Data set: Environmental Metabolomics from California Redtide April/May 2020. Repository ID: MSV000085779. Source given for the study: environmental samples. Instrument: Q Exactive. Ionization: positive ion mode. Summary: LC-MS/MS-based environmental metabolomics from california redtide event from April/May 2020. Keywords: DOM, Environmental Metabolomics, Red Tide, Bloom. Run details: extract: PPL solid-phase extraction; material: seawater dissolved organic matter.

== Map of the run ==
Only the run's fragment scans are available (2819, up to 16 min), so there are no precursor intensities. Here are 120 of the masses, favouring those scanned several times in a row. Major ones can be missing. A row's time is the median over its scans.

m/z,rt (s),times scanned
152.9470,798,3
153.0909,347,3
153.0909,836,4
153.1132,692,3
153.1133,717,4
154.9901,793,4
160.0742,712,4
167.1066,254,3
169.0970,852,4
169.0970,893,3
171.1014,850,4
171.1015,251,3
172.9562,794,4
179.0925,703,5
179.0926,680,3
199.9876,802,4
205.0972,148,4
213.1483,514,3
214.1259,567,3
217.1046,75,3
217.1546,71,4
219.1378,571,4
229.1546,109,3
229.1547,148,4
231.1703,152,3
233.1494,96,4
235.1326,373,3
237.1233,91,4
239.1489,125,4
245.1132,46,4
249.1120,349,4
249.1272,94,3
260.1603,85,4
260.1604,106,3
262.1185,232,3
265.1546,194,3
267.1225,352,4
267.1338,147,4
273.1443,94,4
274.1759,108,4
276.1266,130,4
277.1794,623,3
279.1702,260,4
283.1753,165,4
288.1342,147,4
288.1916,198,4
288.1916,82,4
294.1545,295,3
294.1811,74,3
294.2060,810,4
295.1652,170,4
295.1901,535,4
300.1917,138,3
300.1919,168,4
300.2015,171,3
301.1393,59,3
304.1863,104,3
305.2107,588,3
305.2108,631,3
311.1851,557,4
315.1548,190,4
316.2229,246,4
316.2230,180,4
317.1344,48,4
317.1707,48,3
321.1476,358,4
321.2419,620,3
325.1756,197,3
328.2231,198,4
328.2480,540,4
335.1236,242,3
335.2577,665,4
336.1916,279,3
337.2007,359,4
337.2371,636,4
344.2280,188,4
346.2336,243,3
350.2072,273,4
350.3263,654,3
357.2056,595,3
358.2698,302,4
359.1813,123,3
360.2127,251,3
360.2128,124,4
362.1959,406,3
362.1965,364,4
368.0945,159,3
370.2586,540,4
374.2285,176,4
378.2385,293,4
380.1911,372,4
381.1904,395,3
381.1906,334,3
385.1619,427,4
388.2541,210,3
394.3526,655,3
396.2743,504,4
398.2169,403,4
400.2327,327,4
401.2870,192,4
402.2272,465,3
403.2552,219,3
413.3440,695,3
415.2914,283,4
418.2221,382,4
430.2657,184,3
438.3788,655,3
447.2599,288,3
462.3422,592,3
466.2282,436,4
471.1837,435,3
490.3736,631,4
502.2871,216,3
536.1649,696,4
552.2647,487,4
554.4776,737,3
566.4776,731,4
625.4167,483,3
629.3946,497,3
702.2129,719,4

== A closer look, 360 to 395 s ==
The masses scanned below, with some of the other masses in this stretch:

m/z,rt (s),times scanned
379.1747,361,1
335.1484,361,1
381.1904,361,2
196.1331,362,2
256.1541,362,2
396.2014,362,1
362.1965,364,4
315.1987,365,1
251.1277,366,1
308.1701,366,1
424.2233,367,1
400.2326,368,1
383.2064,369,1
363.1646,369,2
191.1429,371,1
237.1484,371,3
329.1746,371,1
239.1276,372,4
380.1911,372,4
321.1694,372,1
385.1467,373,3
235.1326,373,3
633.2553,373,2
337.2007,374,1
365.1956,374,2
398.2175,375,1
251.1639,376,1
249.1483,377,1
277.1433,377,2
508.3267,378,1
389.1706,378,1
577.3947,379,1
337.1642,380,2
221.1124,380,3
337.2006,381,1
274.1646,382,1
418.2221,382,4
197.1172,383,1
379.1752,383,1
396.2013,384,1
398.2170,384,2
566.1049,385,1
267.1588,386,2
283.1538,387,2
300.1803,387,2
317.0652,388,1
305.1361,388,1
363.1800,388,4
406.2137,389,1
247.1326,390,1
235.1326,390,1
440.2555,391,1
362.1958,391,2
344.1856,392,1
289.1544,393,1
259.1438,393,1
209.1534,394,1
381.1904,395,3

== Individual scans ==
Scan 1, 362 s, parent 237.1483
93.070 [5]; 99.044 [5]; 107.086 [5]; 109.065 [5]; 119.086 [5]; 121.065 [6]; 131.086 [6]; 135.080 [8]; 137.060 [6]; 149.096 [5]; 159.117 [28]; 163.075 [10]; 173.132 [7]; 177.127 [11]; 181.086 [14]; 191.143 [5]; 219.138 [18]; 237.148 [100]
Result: C14H21O3+; most likely C14H20O3 as [M+H]+. No structure assigned.
Annotated peaks: 237.148 precursor | 219.138 C14H19O2+ (H2O lost) | 191.143 C13H19O+ (CH2O2 lost) | 181.086 C10H13O3+ (C4H8 lost) | 177.127 C12H17O+ (C2H4O2 lost) | 173.132 C13H17+ (CH2O2 + H2O lost) | 163.075 C10H11O2+ (C4H10O lost) | 159.117 C12H15+ (C2H6O3 lost) | 149.096 C10H13O+ (C4H8O2 lost) | 137.060 C8H9O2+ | 135.080 C9H11O+ | 121.065 C8H9O+ | 119.086 C9H11+ | 109.065 C7H9O+ | 107.086 C8H11+ | 99.044 C5H7O2+ | 93.070 C7H9+

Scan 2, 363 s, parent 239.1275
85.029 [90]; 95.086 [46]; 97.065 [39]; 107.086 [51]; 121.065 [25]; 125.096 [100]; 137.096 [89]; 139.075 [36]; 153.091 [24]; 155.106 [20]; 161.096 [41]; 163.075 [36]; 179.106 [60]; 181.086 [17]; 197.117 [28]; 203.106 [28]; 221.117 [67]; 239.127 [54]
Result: Ion formula C13H19O4+; adduct and structure open.
Annotated peaks: 239.127 precursor | 221.117 C13H17O3+ (H2O lost) | 203.106 C13H15O2+ (2 H2O lost) | 197.117 C11H17O3+ (C2H2O lost) | 181.086 C10H13O3+ (C3H6O lost) | 179.106 C11H15O2+ (C2H4O2 lost) | 163.075 C10H11O2+ (C3H8O2 lost) | 161.096 C11H13O+ (C2H6O3 lost) | 155.106 C9H15O2+ (C4H4O2 lost) | 153.091 C9H13O2+ (C4H6O2 lost) | 139.075 C8H11O2+ | 137.096 C9H13O+ | 125.096 C8H13O+ | 121.065 C8H9O+ | 107.086 C8H11+ | 97.065 C6H9O+ | 95.086 C7H11+ | 85.029 C4H5O2+

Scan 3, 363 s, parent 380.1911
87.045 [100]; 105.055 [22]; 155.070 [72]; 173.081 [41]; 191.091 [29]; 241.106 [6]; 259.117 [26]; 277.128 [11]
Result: [M+NH4]+ of C16H26O9, probably CC(O)CC(=O)OC(C)CC(=O)OC(C)CC(=O)OC(C)CC(=O)O. Class: Carboxylic acids and derivatives.
Annotated peaks: 277.128 C12H21O7+ | 259.117 C12H19O6+ | 191.091 C8H15O5+ | 173.081 C8H13O4+ | 155.070 C8H11O3+ | 105.055 C4H9O3+ | 87.045 C4H7O2+
Chance of each structure for C16H26O9 [M+NH4]+: CC(O)CC(=O)OC(C)CC(=O)OC(C)CC(=O)OC(C)CC(=O)O 71% | something else 29%

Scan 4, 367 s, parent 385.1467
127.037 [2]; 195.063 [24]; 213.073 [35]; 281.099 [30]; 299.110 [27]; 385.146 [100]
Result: Elutes with scan 3, and the two masses fit one molecule, C16H26O9, as [M+NH4]+ there and [M+Na]+ here. [M+Na]+ of C16H26O9, probably CC(O)CC(=O)OC(C)CC(=O)OC(C)CC(=O)OC(C)CC(=O)O. Class: Carboxylic acids and derivatives.
Annotated peaks: 385.146 precursor | 299.110 C12H20NaO7+ (C4H6O2 lost) | 281.099 C12H18NaO6+ | 213.073 C8H14NaO5+ | 195.063 C8H12NaO4+ | 127.037 C4H8NaO3+
Chance of each structure for C16H26O9 [M+Na]+: CC(O)CC(=O)OC(C)CC(=O)OC(C)CC(=O)OC(C)CC(=O)O 78% | something else 22%

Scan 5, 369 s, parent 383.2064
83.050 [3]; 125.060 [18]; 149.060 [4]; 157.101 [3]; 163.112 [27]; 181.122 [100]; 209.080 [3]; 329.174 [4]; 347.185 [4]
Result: Ion formula probably C20H31O7+.
Annotated peaks: 347.185 C20H27O5+ (2 H2O lost) | 329.174 C20H25O4+ (3 H2O lost) | 181.122 C11H17O2+ | 163.112 C11H15O+ | 149.060 C9H9O2+ | 125.060 C7H9O2+

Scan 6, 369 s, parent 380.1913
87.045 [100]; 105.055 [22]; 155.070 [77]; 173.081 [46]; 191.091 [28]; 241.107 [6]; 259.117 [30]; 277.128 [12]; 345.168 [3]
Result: [M+NH4]+ of C16H26O9, probably CC(O)CC(=O)OC(C)CC(=O)OC(C)CC(=O)OC(C)CC(=O)O. Class: Carboxylic acids and derivatives.
Annotated peaks: 277.128 C12H21O7+ | 259.117 C12H19O6+ | 191.091 C8H15O5+ | 173.081 C8H13O4+ | 155.070 C8H11O3+ | 105.055 C4H9O3+ | 87.045 C4H7O2+
Chance of each structure for C16H26O9 [M+NH4]+: CC(O)CC(=O)OC(C)CC(=O)OC(C)CC(=O)OC(C)CC(=O)O 71% | something else 29%

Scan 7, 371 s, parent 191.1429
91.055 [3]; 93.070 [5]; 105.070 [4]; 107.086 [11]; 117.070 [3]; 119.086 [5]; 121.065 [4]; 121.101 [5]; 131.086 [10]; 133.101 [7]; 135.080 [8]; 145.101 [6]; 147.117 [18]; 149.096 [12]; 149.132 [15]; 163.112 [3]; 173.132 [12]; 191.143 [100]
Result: Ion formula C13H19O+; adduct and structure open.
Annotated peaks: 191.143 precursor | 173.132 C13H17+ (H2O lost) | 163.112 C11H15O+ (C2H4 lost) | 149.132 C11H17+ (C2H2O lost) | 149.096 C10H13O+ (C3H6 lost) | 147.117 C11H15+ (C2H4O lost) | 135.080 C9H11O+ (C4H8 lost) | 121.065 C8H9O+ (C5H10 lost) | 119.086 C9H11+ (C4H8O lost) | 117.070 C9H9+ (C4H10O lost) | 107.086 C8H11+ (C5H8O lost) | 105.070 C8H9+ (C5H10O lost) | 93.070 C7H9+ (C6H10O lost) | 91.055 C7H7+

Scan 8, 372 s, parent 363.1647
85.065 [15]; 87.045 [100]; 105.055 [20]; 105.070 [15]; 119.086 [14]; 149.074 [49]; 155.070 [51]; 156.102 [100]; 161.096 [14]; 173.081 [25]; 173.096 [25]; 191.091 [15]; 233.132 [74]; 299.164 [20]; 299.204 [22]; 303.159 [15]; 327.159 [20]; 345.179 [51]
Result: C16H27O9+; most likely C16H26O9 as [M+H]+. No structure assigned.

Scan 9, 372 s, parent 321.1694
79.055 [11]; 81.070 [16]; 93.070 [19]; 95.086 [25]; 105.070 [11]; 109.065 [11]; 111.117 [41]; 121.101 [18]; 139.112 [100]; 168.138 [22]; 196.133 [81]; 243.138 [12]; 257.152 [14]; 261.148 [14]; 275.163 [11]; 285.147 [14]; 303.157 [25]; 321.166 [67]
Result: Neutral losses: C2H4O2 to 261.148. Fragments with one fitting formula: 168.138 C10H18NO+, 139.112 C9H15O+, 111.117 C8H15+, 109.065 C7H9O+, 105.070 C8H9+, 95.086 C7H11+, 93.070 C7H9+, 79.055 C6H7+.

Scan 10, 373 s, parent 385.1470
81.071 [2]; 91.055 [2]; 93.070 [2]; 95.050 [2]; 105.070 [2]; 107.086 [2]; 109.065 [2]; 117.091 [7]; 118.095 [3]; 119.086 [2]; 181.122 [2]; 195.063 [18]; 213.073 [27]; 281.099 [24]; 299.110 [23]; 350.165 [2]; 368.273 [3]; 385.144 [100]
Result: Comes out with scan 3, and together they fit one molecule, C16H26O9, as [M+NH4]+ there and [M+Na]+ here. Going by this scan only: Candidate ion formulas, none certain: C16H26NaO9+, score 0.34; C22H25O4S+, score 0.10. Fragments with one fitting formula: 119.086 C9H11+, 117.091 C6H13O2+, 109.065 C7H9O+, 107.086 C8H11+, 105.070 C8H9+, 95.050 C6H7O+, 93.070 C7H9+, 91.055 C7H7+.

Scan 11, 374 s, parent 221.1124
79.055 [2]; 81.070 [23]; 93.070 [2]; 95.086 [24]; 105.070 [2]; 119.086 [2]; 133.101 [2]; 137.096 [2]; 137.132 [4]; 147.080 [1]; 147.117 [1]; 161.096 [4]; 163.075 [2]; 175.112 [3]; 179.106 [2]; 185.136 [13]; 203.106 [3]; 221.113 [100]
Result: Candidate ion formulas, none certain: C11H22ClS+, score 0.17. Neutral losses: HCl to 185.136. Fragments with one fitting formula: 147.117 C11H15+, 119.086 C9H11+, 105.070 C8H9+, 95.086 C7H11+, 93.070 C7H9+, 81.070 C6H9+, 79.055 C6H7+.

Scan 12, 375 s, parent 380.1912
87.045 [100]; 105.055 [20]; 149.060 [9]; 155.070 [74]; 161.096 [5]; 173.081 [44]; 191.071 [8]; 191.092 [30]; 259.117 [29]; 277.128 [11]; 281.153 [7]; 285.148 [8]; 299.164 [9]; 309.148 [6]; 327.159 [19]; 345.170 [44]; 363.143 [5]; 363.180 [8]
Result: Tentatively CC(O)CC(=O)OC(C)CC(=O)OC(C)CC(=O)OC(C)CC(=O)O (C16H26O9, [M+NH4]+). Class: Carboxylic acids and derivatives.
Annotated peaks: 277.128 C12H21O7+ | 259.117 C12H19O6+ | 191.092 C8H15O5+ | 191.071 C11H11O3+ | 173.081 C8H13O4+ | 161.096 C11H13O+ | 155.070 C8H11O3+ | 149.060 C9H9O2+ | 105.055 C4H9O3+ | 87.045 C4H7O2+
Chance of each structure for C16H26O9 [M+NH4]+: CC(O)CC(=O)OC(C)CC(=O)OC(C)CC(=O)OC(C)CC(=O)O 69% | something else 31%

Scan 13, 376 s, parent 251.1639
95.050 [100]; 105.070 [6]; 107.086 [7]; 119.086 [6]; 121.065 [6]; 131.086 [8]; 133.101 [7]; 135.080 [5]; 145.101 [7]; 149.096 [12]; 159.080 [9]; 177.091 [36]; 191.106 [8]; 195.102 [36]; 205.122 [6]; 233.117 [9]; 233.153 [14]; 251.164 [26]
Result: Ion formula C15H23O3+; adduct and structure open.
Annotated peaks: 251.164 precursor | 233.153 C15H21O2+ (H2O lost) | 205.122 C13H17O2+ (C2H6O lost) | 195.102 C11H15O3+ (C4H8 lost) | 191.106 C12H15O2+ (C3H8O lost) | 177.091 C11H13O2+ (C4H10O lost) | 149.096 C10H13O+ | 135.080 C9H11O+ | 121.065 C8H9O+ | 119.086 C9H11+ | 107.086 C8H11+ | 105.070 C8H9+ | 95.050 C6H7O+

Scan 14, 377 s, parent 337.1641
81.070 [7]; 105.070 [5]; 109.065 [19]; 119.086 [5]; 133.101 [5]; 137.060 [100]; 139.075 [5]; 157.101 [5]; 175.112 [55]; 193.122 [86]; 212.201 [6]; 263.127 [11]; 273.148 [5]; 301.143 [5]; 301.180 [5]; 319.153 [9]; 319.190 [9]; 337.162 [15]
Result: C18H25O6+; most likely C18H24O6 as [M+H]+. No structure assigned.
Annotated peaks: 337.162 precursor | 319.153 C18H23O5+ (H2O lost) | 301.143 C18H21O4+ (2 H2O lost) | 273.148 C17H21O3+ (CH2O2 + H2O lost) | 263.127 C15H19O4+ (C3H6O2 lost) | 193.122 C12H17O2+ | 175.112 C12H15O+ | 157.101 C12H13+ | 139.075 C8H11O2+ | 137.060 C8H9O2+ | 119.086 C9H11+ | 109.065 C7H9O+ | 105.070 C8H9+ | 81.070 C6H9+

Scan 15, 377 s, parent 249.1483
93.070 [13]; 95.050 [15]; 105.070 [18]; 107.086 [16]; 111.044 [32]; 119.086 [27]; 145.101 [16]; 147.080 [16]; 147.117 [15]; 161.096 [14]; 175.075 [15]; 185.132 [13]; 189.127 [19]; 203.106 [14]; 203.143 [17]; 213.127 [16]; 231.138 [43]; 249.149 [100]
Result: C15H21O3+; most likely C15H20O3 as [M+H]+. No structure assigned.
Annotated peaks: 249.149 precursor | 231.138 C15H19O2+ (H2O lost) | 213.127 C15H17O+ (2 H2O lost) | 203.143 C14H19O+ (CH2O2 lost) | 203.106 C13H15O2+ (C2H6O lost) | 189.127 C13H17O+ (C2H4O2 lost) | 185.132 C14H17+ (CH2O2 + H2O lost) | 175.075 C11H11O2+ (C4H10O lost) | 161.096 C11H13O+ (C4H8O2 lost) | 147.117 C11H15+ | 147.080 C10H11O+ | 119.086 C9H11+ | 111.044 C6H7O2+ | 107.086 C8H11+ | 105.070 C8H9+ | 95.050 C6H7O+ | 93.070 C7H9+

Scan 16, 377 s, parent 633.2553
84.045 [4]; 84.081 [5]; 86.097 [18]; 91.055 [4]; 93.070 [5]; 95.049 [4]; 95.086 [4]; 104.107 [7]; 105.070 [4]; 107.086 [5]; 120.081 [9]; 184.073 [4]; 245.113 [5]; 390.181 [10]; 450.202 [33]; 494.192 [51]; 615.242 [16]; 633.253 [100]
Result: Ion formula probably C33H37N4O9+.
Annotated peaks: 633.253 precursor | 494.192 C26H28N3O7+ | 450.202 C25H28N3O5+ | 390.181 C23H24N3O3+ | 245.113 C10H17N2O5+ | 120.081 C8H10N+ | 107.086 C8H11+ | 105.070 C8H9+ | 104.107 C5H14NO+ | 95.086 C7H11+ | 95.049 C6H7O+ | 93.070 C7H9+ | 91.055 C7H7+ | 86.097 C5H12N+ | 84.081 C5H10N+ | 84.045 C4H6NO+

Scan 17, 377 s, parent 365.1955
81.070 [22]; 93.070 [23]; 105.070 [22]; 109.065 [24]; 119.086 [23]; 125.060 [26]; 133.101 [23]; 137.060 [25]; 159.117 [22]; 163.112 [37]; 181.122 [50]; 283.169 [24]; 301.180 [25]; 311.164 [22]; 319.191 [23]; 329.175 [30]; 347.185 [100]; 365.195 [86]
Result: Ion formula C20H29O6+; adduct and structure open.
Annotated peaks: 365.195 precursor | 347.185 C20H27O5+ (H2O lost) | 329.175 C20H25O4+ (2 H2O lost) | 319.191 C19H27O4+ (CH2O2 lost) | 311.164 C20H23O3+ (3 H2O lost) | 301.180 C19H25O3+ (CH2O2 + H2O lost) | 283.169 C19H23O2+ | 181.122 C11H17O2+ | 163.112 C11H15O+ | 159.117 C12H15+ | 137.060 C8H9O2+ | 125.060 C7H9O2+ | 119.086 C9H11+ | 109.065 C7H9O+ | 105.070 C8H9+ | 93.070 C7H9+ | 81.070 C6H9+

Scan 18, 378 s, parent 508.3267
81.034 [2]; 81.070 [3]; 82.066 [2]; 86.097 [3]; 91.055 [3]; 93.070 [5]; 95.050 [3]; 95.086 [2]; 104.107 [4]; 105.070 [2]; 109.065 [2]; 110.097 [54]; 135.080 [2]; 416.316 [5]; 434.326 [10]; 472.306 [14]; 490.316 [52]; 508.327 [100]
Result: Ion formula C28H46NO7+; adduct and structure open.
Annotated peaks: 508.327 precursor | 490.316 C28H44NO6+ (H2O lost) | 472.306 C28H42NO5+ (2 H2O lost) | 434.326 C26H44NO4+ (C2H2O3 lost) | 416.316 C26H42NO3+ (C2H4O4 lost) | 110.097 C7H12N+ | 105.070 C8H9+ | 104.107 C5H14NO+ | 95.050 C6H7O+ | 93.070 C7H9+ | 91.055 C7H7+ | 86.097 C5H12N+ | 81.070 C6H9+ | 81.034 C5H5O+

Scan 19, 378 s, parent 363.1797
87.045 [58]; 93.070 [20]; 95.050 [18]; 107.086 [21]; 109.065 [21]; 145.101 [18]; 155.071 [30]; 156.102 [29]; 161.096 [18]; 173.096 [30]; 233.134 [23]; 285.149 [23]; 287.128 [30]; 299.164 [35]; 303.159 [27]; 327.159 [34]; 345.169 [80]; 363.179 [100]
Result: C20H27O6+; most likely C20H26O6 as [M+H]+. No structure assigned.
Annotated peaks: 363.179 precursor | 327.159 C20H23O4+ (2 H2O lost) | 303.159 C18H23O4+ (C2H4O2 lost) | 299.164 C19H23O3+ (CH2O2 + H2O lost) | 287.128 C17H19O4+ (C3H8O2 lost) | 285.149 C18H21O3+ (C2H6O3 lost) | 173.096 C12H13O+ | 161.096 C11H13O+ | 155.071 C8H11O3+ | 109.065 C7H9O+ | 107.086 C8H11+ | 95.050 C6H7O+ | 93.070 C7H9+ | 87.045 C4H7O2+

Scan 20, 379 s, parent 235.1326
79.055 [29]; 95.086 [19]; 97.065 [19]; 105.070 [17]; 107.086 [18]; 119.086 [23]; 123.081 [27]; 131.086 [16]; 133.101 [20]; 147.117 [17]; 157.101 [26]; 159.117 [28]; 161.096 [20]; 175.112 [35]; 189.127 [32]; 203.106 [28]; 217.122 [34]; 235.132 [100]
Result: Ion formula C14H19O3+; adduct and structure open.
Annotated peaks: 235.132 precursor | 217.122 C14H17O2+ (H2O lost) | 203.106 C13H15O2+ (CH4O lost) | 189.127 C13H17O+ (CH2O2 lost) | 175.112 C12H15O+ (C2H4O2 lost) | 161.096 C11H13O+ (C3H6O2 lost) | 159.117 C12H15+ (C2H4O3 lost) | 157.101 C12H13+ (C2H6O3 lost) | 147.117 C11H15+ (C3H4O3 lost) | 123.081 C8H11O+ | 119.086 C9H11+ | 107.086 C8H11+ | 105.070 C8H9+ | 97.065 C6H9O+ | 95.086 C7H11+ | 79.055 C6H7+

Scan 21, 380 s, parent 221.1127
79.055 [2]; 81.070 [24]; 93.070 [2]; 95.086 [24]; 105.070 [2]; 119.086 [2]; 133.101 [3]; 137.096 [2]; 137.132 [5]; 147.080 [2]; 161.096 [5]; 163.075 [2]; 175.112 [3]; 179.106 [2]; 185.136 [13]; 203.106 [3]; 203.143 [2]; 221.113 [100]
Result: Neutral losses: HCl to 185.136. Fragments with one fitting formula: 119.086 C9H11+, 105.070 C8H9+, 95.086 C7H11+, 93.070 C7H9+, 81.070 C6H9+, 79.055 C6H7+.

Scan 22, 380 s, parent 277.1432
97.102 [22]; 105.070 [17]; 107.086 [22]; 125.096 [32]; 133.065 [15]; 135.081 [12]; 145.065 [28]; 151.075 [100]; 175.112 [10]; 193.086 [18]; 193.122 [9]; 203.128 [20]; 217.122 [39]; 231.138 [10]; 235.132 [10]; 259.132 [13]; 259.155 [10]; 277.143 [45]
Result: Ion formula C16H21O4+; adduct and structure open.
Annotated peaks: 277.143 precursor | 259.132 C16H19O3+ (H2O lost) | 235.132 C14H19O3+ (C2H2O lost) | 231.138 C15H19O2+ (CH2O2 lost) | 217.122 C14H17O2+ (C2H4O2 lost) | 193.122 C12H17O2+ (C4H4O2 lost) | 193.086 C11H13O3+ (C5H8O lost) | 175.112 C12H15O+ | 151.075 C9H11O2+ | 145.065 C10H9O+ | 135.081 C9H11O+ | 133.065 C9H9O+ | 125.096 C8H13O+ | 107.086 C8H11+ | 105.070 C8H9+ | 97.102 C7H13+

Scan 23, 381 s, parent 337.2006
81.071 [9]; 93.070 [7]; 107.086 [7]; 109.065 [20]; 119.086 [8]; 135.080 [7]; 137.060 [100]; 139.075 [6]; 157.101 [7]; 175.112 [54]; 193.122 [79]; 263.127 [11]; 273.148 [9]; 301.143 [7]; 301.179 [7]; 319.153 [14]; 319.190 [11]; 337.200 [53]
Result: Ion formula probably C19H29O5+.
Annotated peaks: 337.200 precursor | 319.190 C19H27O4+ (H2O lost) | 301.179 C19H25O3+ (2 H2O lost) | 273.148 C17H21O3+ | 263.127 C15H19O4+ (C4H10O lost) | 193.122 C12H17O2+ | 175.112 C12H15O+ | 157.101 C12H13+ | 139.075 C8H11O2+ | 137.060 C8H9O2+ | 135.080 C9H11O+ | 119.086 C9H11+ | 109.065 C7H9O+ | 107.086 C8H11+ | 93.070 C7H9+ | 81.071 C6H9+

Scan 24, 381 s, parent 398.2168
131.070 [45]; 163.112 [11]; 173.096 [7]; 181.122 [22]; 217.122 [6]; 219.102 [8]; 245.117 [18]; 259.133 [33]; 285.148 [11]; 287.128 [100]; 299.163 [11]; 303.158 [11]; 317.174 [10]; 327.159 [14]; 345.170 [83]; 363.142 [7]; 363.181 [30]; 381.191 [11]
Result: C20H32NO7+; most likely C20H28O7 as [M+NH4]+. No structure assigned.
Annotated peaks: 381.191 C20H29O7+ (NH3 lost) | 363.181 C20H27O6+ (H2O + NH3 lost) | 345.170 C20H25O5+ (2 H2O + NH3 lost) | 327.159 C20H23O4+ | 317.174 C19H25O4+ | 287.128 C17H19O4+ | 285.148 C18H21O3+ | 219.102 C13H15O3+ | 217.122 C14H17O2+ | 181.122 C11H17O2+ | 173.096 C12H13O+ | 163.112 C11H15O+ | 131.070 C6H11O3+

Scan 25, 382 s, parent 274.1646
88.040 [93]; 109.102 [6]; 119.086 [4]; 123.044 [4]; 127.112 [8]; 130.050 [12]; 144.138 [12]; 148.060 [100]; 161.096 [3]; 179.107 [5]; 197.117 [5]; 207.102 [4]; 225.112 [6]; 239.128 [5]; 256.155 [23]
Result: C13H24NO5+; most likely C13H23NO5 as [M+H]+. No structure assigned.
Annotated peaks: 256.155 C13H22NO4+ (H2O lost) | 239.128 C13H19O4+ (H2O + NH3 lost) | 225.112 C12H17O4+ | 197.117 C11H17O3+ (C2H7NO2 lost) | 179.107 C11H15O2+ | 148.060 C5H10NO4+ | 144.138 C8H18NO+ | 130.050 C5H8NO3+ | 127.112 C8H15O+ | 109.102 C8H13+ | 88.040 C3H6NO2+
Chance of each structure for C13H23NO5 [M+H]+: Glu-C8:0, CCCCCCCC(=O)NC(CCC(=O)O)C(=O)O 26% | CCCCCCCC(=O)NC(CC(=O)O)CC(=O)O (in silico) 7% | 2-[methyl(octanoyl)amino]butanedioic acid, CCCCCCCC(=O)N(C)C(CC(=O)O)C(=O)O 6% | something else 61%

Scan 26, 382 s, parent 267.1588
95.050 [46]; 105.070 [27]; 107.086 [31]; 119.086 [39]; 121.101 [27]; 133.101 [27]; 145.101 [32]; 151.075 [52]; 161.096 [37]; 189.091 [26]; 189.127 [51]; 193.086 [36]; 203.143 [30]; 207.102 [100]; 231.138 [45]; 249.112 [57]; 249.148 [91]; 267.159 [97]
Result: Ion formula C15H23O4+; adduct and structure open.
Annotated peaks: 267.159 precursor | 249.148 C15H21O3+ (H2O lost) | 231.138 C15H19O2+ (2 H2O lost) | 207.102 C12H15O3+ (C3H8O lost) | 203.143 C14H19O+ (CH2O2 + H2O lost) | 193.086 C11H13O3+ (C4H10O lost) | 189.127 C13H17O+ (C2H6O3 lost) | 189.091 C12H13O2+ | 161.096 C11H13O+ | 151.075 C9H11O2+ | 119.086 C9H11+ | 107.086 C8H11+ | 105.070 C8H9+ | 95.050 C6H7O+

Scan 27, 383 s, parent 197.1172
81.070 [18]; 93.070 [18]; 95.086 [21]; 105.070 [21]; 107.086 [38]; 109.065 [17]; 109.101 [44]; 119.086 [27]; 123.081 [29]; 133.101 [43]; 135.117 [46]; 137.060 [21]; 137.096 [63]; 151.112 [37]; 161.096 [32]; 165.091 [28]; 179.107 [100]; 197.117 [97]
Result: Ion formula C11H17O3+; adduct and structure open. Class: Benzofurans.
Annotated peaks: 197.117 precursor | 179.107 C11H15O2+ (H2O lost) | 165.091 C10H13O2+ (CH4O lost) | 161.096 C11H13O+ (2 H2O lost) | 151.112 C10H15O+ (CH2O2 lost) | 137.096 C9H13O+ (C2H4O2 lost) | 137.060 C8H9O2+ (C3H8O lost) | 135.117 C10H15+ (CH2O3 lost) | 123.081 C8H11O+ (C3H6O2 lost) | 119.086 C9H11+ (C2H6O3 lost) | 109.101 C8H13+ (C3H4O3 lost) | 109.065 C7H9O+ (C4H8O2 lost) | 107.086 C8H11+ (C3H6O3 lost) | 105.070 C8H9+ (C3H8O3 lost) | 95.086 C7H11+ | 93.070 C7H9+ | 81.070 C6H9+

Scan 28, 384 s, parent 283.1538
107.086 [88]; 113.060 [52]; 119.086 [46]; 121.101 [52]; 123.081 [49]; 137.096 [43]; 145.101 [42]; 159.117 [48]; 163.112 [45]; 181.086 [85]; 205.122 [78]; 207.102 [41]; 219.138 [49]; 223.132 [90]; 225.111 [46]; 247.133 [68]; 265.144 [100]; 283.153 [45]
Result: Ion formula C15H23O5+; adduct and structure open.
Annotated peaks: 283.153 precursor | 265.144 C15H21O4+ (H2O lost) | 247.133 C15H19O3+ (2 H2O lost) | 219.138 C14H19O2+ (CH2O2 + H2O lost) | 207.102 C12H15O3+ (C3H8O2 lost) | 205.122 C13H17O2+ (C2H6O3 lost) | 181.086 C10H13O3+ | 163.112 C11H15O+ | 159.117 C12H15+ | 137.096 C9H13O+ | 123.081 C8H11O+ | 119.086 C9H11+ | 113.060 C6H9O2+ | 107.086 C8H11+

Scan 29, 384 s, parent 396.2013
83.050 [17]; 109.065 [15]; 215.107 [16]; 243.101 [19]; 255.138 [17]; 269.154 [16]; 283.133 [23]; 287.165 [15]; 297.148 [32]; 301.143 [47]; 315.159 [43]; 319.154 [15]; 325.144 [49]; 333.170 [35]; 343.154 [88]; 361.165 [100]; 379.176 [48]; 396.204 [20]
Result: C20H30NO7+; most likely C20H26O7 as [M+NH4]+. No structure assigned.
Annotated peaks: 396.204 precursor | 379.176 C20H27O7+ (NH3 lost) | 361.165 C20H25O6+ (H2O + NH3 lost) | 343.154 C20H23O5+ (2 H2O + NH3 lost) | 333.170 C19H25O5+ (CH5NO2 lost) | 325.144 C20H21O4+ | 319.154 C18H23O5+ (C2H7NO2 lost) | 315.159 C19H23O4+ | 301.143 C18H21O4+ | 297.148 C19H21O3+ | 287.165 C18H23O3+ | 283.133 C18H19O3+ | 269.154 C18H21O2+ | 255.138 C17H19O2+ | 215.107 C14H15O2+ | 109.065 C7H9O+ | 83.050 C5H7O+

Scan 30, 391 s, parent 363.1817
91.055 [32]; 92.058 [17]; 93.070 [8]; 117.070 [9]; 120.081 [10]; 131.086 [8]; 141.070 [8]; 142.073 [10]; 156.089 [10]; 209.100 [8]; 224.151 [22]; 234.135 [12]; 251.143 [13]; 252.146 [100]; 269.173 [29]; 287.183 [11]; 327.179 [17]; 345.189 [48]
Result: Fragments with one fitting formula: 141.070 C11H9+, 120.081 C8H10N+, 117.070 C9H9+, 93.070 C7H9+, 91.055 C7H7+.

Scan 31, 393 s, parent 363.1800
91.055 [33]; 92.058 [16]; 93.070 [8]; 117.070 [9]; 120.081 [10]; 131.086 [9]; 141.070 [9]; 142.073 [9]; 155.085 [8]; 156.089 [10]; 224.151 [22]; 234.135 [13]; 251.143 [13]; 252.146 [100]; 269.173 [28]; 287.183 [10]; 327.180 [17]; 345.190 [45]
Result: Fragments with one fitting formula: 155.085 C12H11+, 141.070 C11H9+, 120.081 C8H10N+, 117.070 C9H9+, 93.070 C7H9+, 91.055 C7H7+.

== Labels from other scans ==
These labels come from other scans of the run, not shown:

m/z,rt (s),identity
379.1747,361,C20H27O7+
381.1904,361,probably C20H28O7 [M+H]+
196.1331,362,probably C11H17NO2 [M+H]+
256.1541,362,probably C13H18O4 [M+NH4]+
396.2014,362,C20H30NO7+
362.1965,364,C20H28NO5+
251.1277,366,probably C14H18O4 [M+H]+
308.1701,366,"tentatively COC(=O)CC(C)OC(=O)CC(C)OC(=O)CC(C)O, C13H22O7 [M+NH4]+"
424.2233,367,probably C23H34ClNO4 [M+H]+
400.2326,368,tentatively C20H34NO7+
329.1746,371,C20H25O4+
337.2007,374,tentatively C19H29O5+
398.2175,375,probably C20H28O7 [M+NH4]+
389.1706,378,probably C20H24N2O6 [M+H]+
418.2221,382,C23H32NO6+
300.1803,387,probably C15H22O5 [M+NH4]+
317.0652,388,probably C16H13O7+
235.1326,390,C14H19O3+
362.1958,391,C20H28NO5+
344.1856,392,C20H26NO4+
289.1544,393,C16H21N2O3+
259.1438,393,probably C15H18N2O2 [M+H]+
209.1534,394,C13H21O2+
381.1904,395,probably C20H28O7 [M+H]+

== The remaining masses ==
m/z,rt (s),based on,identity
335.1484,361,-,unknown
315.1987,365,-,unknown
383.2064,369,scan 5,tentatively C20H31O7+
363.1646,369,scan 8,probably C16H26O9 [M+H]+
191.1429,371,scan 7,C13H19O+
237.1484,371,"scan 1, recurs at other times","probably C14H20O3 [M+H]+ (perhaps background, or a peak's tail)"
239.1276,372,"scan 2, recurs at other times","C13H19O4+ (perhaps background, or a peak's tail)"
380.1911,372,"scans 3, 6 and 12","likely CC(O)CC(=O)OC(C)CC(=O)OC(C)CC(=O)OC(C)CC(=O)O, C16H26O9 [M+NH4]+"
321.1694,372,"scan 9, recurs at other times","unknown (perhaps background, or a peak's tail)"
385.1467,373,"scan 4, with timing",probably [M+Na]+ of the molecule that gives 380.1911 (C16H26O9)
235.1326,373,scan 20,C14H19O3+
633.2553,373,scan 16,tentatively C33H37N4O9+
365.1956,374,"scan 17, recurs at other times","C20H29O6+ (perhaps background, or a peak's tail)"
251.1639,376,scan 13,C15H23O3+
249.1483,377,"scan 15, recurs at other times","probably C15H20O3 [M+H]+ (perhaps background, or a peak's tail)"
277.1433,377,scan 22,C16H21O4+
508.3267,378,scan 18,C28H46NO7+
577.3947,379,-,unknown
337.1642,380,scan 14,probably C18H24O6 [M+H]+
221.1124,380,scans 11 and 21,unknown
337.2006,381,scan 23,tentatively C19H29O5+
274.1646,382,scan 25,probably C13H23NO5 [M+H]+
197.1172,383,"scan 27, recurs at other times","C11H17O3+ (perhaps background, or a peak's tail)"
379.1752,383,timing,probably [M+H]+ of the molecule that gives 396.2013 (C20H26O7)
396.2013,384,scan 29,probably C20H26O7 [M+NH4]+
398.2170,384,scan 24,probably C20H28O7 [M+NH4]+
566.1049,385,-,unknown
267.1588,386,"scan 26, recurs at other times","C15H23O4+ (perhaps background, or a peak's tail)"
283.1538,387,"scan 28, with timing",probably [M+H]+ of the molecule that gives 300.1803 (C15H22O5)
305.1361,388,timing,probably [M+Na]+ of the molecule that gives 300.1803 (C15H22O5)
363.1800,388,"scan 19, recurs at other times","probably C20H26O6 [M+H]+ (perhaps background, or a peak's tail)"
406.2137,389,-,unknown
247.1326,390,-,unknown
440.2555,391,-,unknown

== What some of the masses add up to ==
- At 372 s, 2 masses probably come from one molecule, likely CC(O)CC(=O)OC(C)CC(=O)OC(C)CC(=O)OC(C)CC(=O)O (C16H26O9): 380.1911 [M+NH4]+ and 385.1467 [M+Na]+.
- At 384 s, 2 masses probably come from one molecule, C20H26O7: 396.2013 [M+NH4]+ and 379.1752 [M+H]+.
- At 387 s, 3 masses probably come from one molecule, C15H22O5: 300.1803 [M+NH4]+, 283.1538 [M+H]+ and 305.1361 [M+Na]+.